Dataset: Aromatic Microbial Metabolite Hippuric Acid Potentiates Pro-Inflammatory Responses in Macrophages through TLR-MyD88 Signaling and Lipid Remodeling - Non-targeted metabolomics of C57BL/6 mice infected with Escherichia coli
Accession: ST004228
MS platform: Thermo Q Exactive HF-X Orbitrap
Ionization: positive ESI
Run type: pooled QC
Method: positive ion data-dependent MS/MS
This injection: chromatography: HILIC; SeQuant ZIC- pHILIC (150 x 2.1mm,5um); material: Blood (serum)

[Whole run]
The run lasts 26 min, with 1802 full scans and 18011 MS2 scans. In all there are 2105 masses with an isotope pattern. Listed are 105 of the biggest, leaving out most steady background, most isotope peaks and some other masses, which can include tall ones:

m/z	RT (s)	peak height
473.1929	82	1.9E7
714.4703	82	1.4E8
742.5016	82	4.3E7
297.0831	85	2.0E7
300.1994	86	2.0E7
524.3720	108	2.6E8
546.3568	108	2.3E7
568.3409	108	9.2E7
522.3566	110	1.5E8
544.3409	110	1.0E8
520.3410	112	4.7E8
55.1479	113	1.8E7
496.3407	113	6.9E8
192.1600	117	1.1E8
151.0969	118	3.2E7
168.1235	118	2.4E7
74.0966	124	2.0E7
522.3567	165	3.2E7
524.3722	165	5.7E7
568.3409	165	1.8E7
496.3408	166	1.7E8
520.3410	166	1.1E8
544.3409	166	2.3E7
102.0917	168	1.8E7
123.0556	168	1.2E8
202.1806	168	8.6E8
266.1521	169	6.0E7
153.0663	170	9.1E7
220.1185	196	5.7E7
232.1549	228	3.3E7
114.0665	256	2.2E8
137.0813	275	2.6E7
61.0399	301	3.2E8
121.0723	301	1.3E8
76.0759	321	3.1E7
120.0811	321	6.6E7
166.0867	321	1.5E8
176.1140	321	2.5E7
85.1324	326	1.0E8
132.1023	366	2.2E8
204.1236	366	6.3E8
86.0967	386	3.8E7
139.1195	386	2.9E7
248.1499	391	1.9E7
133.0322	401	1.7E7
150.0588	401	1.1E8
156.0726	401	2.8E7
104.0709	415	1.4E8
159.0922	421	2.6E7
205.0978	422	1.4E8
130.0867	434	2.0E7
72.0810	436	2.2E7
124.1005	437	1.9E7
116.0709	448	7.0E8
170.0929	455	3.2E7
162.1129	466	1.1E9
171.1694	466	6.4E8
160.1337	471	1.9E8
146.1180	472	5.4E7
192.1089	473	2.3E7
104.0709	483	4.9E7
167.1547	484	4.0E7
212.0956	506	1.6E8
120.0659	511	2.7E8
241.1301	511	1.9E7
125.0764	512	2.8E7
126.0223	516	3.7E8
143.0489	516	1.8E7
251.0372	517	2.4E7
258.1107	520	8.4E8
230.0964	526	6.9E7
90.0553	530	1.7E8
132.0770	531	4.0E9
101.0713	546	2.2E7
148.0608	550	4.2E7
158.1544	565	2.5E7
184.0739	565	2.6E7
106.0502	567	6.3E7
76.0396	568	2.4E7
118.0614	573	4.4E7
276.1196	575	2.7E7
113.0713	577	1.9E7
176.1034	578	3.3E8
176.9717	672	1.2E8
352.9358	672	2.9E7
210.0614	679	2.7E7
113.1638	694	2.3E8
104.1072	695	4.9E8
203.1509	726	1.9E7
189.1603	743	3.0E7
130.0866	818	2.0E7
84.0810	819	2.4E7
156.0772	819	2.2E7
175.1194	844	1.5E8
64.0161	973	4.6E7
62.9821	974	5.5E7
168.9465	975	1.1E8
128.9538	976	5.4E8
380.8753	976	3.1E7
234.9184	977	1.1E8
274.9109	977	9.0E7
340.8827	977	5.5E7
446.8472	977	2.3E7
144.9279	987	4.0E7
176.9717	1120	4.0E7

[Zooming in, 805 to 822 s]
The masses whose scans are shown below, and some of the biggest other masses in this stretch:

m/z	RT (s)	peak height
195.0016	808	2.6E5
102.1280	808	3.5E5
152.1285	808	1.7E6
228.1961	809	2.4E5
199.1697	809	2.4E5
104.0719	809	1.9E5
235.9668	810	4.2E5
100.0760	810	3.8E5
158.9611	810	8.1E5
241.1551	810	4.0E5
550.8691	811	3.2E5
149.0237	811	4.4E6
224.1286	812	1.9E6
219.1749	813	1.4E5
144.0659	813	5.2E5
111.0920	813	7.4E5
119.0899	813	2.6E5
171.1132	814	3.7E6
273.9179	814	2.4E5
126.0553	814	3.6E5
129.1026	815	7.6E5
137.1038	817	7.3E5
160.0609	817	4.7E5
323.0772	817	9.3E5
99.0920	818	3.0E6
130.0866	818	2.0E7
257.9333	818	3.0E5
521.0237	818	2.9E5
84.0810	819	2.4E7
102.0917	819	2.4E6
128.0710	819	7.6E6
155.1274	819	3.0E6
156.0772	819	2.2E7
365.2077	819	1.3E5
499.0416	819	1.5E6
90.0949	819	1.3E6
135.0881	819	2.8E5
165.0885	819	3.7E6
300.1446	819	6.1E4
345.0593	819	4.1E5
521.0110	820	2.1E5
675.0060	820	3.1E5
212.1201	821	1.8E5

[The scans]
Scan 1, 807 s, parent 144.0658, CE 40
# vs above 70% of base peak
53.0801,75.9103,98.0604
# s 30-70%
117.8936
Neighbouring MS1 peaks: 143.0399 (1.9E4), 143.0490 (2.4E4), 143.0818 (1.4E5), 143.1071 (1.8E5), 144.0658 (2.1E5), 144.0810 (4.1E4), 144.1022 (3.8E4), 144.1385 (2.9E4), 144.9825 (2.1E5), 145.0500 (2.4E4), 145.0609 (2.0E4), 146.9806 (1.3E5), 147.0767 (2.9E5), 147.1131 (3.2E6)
Ion formula probably C6H10NO3+. Much of the strong signal is not assigned to this ion.

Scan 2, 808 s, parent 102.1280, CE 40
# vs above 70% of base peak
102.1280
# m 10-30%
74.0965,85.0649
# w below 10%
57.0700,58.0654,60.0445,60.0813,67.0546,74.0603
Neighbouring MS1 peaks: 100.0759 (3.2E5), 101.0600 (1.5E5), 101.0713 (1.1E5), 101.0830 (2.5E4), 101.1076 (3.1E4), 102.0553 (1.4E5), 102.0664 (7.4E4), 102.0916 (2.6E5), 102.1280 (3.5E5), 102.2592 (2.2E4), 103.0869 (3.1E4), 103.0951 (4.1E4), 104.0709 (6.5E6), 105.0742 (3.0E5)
The ion is C6H16N+. The spectrum may be mixed.

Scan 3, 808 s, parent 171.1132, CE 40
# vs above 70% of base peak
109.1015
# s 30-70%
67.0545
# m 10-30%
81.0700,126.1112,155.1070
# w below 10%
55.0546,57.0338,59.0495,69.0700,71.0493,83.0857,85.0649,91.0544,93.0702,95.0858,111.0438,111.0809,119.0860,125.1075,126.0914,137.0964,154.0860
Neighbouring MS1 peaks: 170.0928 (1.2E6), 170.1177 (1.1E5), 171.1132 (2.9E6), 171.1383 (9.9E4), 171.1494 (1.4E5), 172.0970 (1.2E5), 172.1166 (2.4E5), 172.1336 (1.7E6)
The ion is C8H15N2O2+.

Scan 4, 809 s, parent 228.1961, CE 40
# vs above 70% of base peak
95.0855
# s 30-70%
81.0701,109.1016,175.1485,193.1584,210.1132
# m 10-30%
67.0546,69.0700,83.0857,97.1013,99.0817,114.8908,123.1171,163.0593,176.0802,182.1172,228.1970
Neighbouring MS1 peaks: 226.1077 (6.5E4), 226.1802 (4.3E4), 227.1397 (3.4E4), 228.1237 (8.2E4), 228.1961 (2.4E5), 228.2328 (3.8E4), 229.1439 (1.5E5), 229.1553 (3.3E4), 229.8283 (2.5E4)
The ion is C13H26NO2+.
Peaks:
  228.1970 C13H26NO2+ precursor
  193.1584 C13H21O+ (loss of H2O + NH3)
  175.1485 C13H19+ (loss of 2 H2O + NH3)
  123.1171 C9H15+
  109.1016 C8H13+
  99.0817 C6H11O+
  97.1013 C7H13+
  95.0855 C7H11+
  83.0857 C6H11+
  81.0701 C6H9+
  69.0700 C5H9+
  67.0546 C5H7+

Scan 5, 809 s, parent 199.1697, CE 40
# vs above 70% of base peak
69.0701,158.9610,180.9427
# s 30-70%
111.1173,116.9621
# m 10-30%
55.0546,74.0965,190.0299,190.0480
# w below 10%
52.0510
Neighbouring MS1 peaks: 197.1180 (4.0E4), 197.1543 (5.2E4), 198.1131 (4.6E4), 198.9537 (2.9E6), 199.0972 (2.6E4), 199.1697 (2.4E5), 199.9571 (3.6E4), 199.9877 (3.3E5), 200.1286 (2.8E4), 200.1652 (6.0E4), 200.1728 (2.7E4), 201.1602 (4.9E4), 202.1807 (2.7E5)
The ion is C12H23O2+. The spectrum may be mixed.

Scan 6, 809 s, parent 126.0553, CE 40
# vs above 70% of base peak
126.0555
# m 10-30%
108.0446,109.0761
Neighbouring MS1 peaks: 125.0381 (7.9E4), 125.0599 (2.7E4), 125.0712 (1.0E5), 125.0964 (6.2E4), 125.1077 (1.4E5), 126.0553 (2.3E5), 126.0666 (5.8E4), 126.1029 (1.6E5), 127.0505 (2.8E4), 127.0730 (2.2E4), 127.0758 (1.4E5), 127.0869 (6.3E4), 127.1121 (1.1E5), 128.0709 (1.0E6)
The ion is C6H8NO2+. A better scan would help confirm this.

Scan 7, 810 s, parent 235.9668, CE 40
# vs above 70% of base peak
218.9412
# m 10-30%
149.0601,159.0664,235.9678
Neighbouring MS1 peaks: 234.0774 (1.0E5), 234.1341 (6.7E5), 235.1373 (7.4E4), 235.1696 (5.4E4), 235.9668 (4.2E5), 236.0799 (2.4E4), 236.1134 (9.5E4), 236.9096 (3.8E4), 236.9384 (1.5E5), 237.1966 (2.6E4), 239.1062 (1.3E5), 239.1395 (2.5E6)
Likely inorganic or metal-containing ion.

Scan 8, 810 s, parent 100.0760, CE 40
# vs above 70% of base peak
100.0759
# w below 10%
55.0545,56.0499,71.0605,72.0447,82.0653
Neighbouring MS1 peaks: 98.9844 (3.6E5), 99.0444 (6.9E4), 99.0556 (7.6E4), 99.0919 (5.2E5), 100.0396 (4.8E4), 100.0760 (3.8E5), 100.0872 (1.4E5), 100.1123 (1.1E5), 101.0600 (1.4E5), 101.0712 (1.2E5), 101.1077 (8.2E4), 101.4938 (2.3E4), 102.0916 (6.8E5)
The ion is C5H10NO+.
Peaks:
  100.0759 C5H10NO+ precursor
  82.0653 C5H8N+ (loss of H2O)
  72.0447 C3H6NO+ (loss of C2H4)
  56.0499 C3H6N+ (loss of C2H4O)
  55.0545 C4H7+ (loss of CH3NO)

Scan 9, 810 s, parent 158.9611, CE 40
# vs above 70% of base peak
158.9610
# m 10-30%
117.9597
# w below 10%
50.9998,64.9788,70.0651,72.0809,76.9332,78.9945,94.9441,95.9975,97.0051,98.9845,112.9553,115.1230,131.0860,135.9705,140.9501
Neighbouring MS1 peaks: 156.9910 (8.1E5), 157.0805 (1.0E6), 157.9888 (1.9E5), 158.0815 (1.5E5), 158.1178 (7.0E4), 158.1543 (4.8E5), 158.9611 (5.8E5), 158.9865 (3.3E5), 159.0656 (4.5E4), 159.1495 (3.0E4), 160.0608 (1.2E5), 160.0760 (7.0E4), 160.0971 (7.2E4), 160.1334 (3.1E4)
The ion is CH5O5P2+. Another ion of the same compound would help confirm this.

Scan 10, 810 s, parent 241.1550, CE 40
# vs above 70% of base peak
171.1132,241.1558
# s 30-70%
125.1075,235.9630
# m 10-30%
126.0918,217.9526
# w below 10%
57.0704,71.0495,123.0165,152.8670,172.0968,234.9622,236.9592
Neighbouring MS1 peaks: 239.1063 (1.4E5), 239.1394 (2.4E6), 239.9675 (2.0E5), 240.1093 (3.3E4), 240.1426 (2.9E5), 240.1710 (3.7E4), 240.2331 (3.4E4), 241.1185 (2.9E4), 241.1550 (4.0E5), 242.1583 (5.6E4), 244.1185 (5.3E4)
Ion formula probably C12H21N2O3+.
Peaks:
  241.1558 C12H21N2O3+ precursor
  172.0968 C8H14NO3+ (loss of C4H7N)
  171.1132 C8H15N2O2+ (loss of C4H6O)
  126.0918 C7H12NO+
  125.1075 C7H13N2+
  57.0704 C4H9+

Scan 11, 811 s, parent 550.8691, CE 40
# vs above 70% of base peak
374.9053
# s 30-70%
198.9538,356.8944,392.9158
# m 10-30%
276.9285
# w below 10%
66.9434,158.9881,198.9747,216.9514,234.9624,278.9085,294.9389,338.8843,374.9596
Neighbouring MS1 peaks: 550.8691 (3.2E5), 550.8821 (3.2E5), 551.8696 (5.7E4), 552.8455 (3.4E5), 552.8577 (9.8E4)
Likely inorganic or metal-containing ion. The spectrum may be mixed.

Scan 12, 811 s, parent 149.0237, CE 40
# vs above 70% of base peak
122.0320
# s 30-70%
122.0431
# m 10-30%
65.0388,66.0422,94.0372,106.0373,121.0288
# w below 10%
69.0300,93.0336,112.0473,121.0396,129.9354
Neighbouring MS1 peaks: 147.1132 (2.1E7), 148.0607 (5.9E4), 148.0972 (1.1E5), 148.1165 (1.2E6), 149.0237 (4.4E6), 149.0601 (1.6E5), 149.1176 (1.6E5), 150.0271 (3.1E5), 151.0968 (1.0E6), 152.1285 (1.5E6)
Ion formula probably C8H5O3+. Much of the strong signal is not assigned to this ion.

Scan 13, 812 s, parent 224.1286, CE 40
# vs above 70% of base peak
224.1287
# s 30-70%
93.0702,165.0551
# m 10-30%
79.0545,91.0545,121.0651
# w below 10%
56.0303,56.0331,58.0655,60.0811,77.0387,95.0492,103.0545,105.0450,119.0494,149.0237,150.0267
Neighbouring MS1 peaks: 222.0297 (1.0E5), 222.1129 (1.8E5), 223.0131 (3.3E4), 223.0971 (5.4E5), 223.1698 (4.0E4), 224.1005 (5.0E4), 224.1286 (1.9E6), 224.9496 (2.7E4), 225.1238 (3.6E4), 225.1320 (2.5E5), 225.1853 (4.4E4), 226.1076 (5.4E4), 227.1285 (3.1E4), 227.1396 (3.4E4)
The ion is C12H18NO3+.
Peaks:
  224.1287 C12H18NO3+ precursor
  165.0551 C9H9O3+ (loss of C3H9N)
  121.0651 C8H9O+
  119.0494 C8H7O+
  95.0492 C6H7O+
  93.0702 C7H9+
  91.0545 C7H7+
  79.0545 C6H7+
  77.0387 C6H5+
  60.0811 C3H10N+
  58.0655 C3H8N+
Candidates for C12H18NO3 [M]+, with the chance of each:
  0.10 tyrosine betaine, C[N+](C)(C)C(Cc1ccc(O)cc1)C(=O)O
  0.05 C[N+](C)(C)CC(OC(=O)O)c1ccccc1 (in silico)
  0.85 something else

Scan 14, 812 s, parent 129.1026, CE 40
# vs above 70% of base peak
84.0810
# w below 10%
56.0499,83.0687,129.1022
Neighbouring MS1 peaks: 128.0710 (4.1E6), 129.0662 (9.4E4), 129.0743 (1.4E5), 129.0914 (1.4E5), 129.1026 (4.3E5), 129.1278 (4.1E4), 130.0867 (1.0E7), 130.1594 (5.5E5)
Likely formula C6H12N2O ([M+H]+, ion C6H13N2O+).
Peaks:
  129.1022 C6H13N2O+ precursor
  84.0810 C5H10N+ (loss of CH3NO)
Candidates for C6H12N2O [M+H]+, with the chance of each:
  0.43 NC1CCCCNC1=O
  0.06 Piperidine-2-carboxamide, NC(=O)C1CCCCN1
  0.05 5-(dimethylamino)pyrrolidin-2-one, CN(C)C1CCC(=O)N1
  0.46 something else

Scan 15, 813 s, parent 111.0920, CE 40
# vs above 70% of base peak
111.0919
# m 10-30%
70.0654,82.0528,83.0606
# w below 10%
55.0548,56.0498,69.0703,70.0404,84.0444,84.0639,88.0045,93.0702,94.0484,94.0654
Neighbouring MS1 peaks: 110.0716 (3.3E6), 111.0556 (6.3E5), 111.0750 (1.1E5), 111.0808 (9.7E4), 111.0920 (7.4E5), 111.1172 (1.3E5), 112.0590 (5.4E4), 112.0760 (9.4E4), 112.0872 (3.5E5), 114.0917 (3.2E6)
The ion is C6H11N2+.
Peaks:
  111.0919 C6H11N2+ precursor
  94.0654 C6H8N+ (loss of NH3)
  83.0606 C4H7N2+ (loss of C2H4)
  70.0654 C4H8N+ (loss of C2H3N)
  69.0703 C5H9+ (loss of CH2N2)
  56.0498 C3H6N+ (loss of C3H5N)
  55.0548 C4H7+ (loss of C2H4N2)

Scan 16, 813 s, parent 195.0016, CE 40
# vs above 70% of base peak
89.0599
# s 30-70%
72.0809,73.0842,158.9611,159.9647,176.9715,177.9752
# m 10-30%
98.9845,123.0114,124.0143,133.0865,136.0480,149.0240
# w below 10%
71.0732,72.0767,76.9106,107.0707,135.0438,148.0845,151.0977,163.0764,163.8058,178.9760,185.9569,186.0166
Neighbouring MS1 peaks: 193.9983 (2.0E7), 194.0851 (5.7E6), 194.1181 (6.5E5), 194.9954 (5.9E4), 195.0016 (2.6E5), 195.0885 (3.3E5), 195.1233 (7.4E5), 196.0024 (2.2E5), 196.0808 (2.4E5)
The ion is CH10NO6P2+. What was isolated is the M+1 isotope of that ion. The spectrum may be mixed.

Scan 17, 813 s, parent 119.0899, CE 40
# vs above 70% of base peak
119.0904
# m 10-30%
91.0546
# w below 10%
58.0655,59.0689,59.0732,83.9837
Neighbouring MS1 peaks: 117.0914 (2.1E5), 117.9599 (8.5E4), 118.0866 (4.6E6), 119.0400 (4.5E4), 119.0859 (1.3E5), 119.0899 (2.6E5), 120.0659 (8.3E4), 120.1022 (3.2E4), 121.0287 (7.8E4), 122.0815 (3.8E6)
Precursor loses C2H4O2 to 59.0689. No confident formula. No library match.

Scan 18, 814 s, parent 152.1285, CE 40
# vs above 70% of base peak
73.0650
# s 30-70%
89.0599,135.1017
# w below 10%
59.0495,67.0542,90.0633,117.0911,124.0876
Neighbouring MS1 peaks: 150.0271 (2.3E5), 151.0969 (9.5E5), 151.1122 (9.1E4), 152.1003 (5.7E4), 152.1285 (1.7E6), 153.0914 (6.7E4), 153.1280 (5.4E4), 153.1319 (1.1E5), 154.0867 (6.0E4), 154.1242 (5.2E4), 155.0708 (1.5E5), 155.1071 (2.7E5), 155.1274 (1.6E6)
Likely formula C6H14O3 ([M+NH4]+, ion C6H18NO3+). Class: Organooxygen compounds.
Peaks:
  135.1017 C6H15O3+ (loss of NH3)
  117.0911 C6H13O2+ (loss of H2O + NH3)
  89.0599 C4H9O2+
  73.0650 C4H9O+
  59.0495 C3H7O+
Candidates for C6H14O3 [M+NH4]+, with the chance of each:
  0.60 2-(2-Ethoxyethoxy)ethanol, CCOCCOCCO
  0.40 something else

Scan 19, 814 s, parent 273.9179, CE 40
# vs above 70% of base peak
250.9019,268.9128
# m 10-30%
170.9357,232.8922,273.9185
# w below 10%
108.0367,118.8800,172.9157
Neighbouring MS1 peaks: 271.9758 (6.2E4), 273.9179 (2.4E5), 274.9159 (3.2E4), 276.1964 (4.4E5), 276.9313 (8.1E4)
Likely inorganic or metal-containing ion.

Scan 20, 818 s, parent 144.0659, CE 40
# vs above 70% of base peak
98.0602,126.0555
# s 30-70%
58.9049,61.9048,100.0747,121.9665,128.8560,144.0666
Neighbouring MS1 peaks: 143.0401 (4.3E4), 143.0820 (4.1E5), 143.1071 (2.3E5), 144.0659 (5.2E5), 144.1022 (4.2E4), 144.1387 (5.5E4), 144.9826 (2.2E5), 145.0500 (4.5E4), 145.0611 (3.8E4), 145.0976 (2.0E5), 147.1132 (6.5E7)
The ion is C6H10NO3+.

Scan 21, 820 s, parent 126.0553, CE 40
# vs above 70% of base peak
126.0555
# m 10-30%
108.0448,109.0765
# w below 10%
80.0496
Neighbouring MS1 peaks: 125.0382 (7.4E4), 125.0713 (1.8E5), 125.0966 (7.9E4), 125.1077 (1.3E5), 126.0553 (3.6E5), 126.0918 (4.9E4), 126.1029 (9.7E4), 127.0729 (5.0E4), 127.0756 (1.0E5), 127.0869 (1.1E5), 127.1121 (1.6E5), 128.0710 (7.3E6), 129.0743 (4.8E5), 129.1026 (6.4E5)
The ion is C6H8NO2+.
Peaks:
  126.0555 C6H8NO2+ precursor
  108.0448 C6H6NO+ (loss of H2O)
  80.0496 C5H6N+ (loss of CH2O2)
Candidates for C6H7NO2 [M+H]+, with the chance of each:
  0.08 4-(hydroxymethyl)-1H-pyrrole-2-carbaldehyde, O=Cc1cc(CO)c[nH]1
  0.04 6-(hydroxymethyl)pyridin-3-ol, OCc1ccc(O)cn1
  0.88 something else

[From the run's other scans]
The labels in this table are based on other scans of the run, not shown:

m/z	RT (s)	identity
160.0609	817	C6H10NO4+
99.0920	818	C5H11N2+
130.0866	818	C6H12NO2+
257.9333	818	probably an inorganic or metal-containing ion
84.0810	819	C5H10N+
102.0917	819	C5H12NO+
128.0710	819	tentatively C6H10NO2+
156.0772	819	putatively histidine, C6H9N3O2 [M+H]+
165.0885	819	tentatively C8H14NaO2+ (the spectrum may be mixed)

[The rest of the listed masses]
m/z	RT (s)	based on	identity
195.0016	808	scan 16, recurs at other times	perhaps an isotope peak of CH10NO6P2+ (perhaps background, or a peak's tail)
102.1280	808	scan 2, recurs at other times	probably C6H16N+ (the spectrum may be mixed) (perhaps background, or a peak's tail)
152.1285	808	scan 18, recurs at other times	probably C6H14O3 [M+NH4]+ (perhaps background, or a peak's tail)
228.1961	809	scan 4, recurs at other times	C13H26NO2+ (perhaps background, or a peak's tail)
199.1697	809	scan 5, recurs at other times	probably C12H23O2+ (the spectrum may be mixed) (perhaps background, or a peak's tail)
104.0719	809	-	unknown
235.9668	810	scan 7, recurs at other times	probably an inorganic or metal-containing ion (perhaps background, or a peak's tail)
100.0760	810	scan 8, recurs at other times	C5H10NO+ (perhaps background, or a peak's tail)
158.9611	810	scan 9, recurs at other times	probably CH5O5P2+ (perhaps background, or a peak's tail)
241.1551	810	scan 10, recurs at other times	tentatively C12H21N2O3+ (perhaps background, or a peak's tail)
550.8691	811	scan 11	probably an inorganic or metal-containing ion
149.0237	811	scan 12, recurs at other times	tentatively C8H5O3+ (the spectrum may be mixed) (perhaps background, or a peak's tail)
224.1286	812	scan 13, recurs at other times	C12H18NO3+ (perhaps background, or a peak's tail)
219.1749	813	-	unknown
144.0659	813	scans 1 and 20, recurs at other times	tentatively C6H10NO3+ (the spectrum may be mixed) (perhaps background, or a peak's tail)
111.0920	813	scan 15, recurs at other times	C6H11N2+ (perhaps background, or a peak's tail)
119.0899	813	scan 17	unknown
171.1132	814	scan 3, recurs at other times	probably C8H15N2O2+ (perhaps background, or a peak's tail)
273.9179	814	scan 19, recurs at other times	probably an inorganic or metal-containing ion (perhaps background, or a peak's tail)
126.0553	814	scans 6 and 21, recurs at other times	probably C6H8NO2+ (perhaps background, or a peak's tail)
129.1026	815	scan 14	probably C6H12N2O [M+H]+
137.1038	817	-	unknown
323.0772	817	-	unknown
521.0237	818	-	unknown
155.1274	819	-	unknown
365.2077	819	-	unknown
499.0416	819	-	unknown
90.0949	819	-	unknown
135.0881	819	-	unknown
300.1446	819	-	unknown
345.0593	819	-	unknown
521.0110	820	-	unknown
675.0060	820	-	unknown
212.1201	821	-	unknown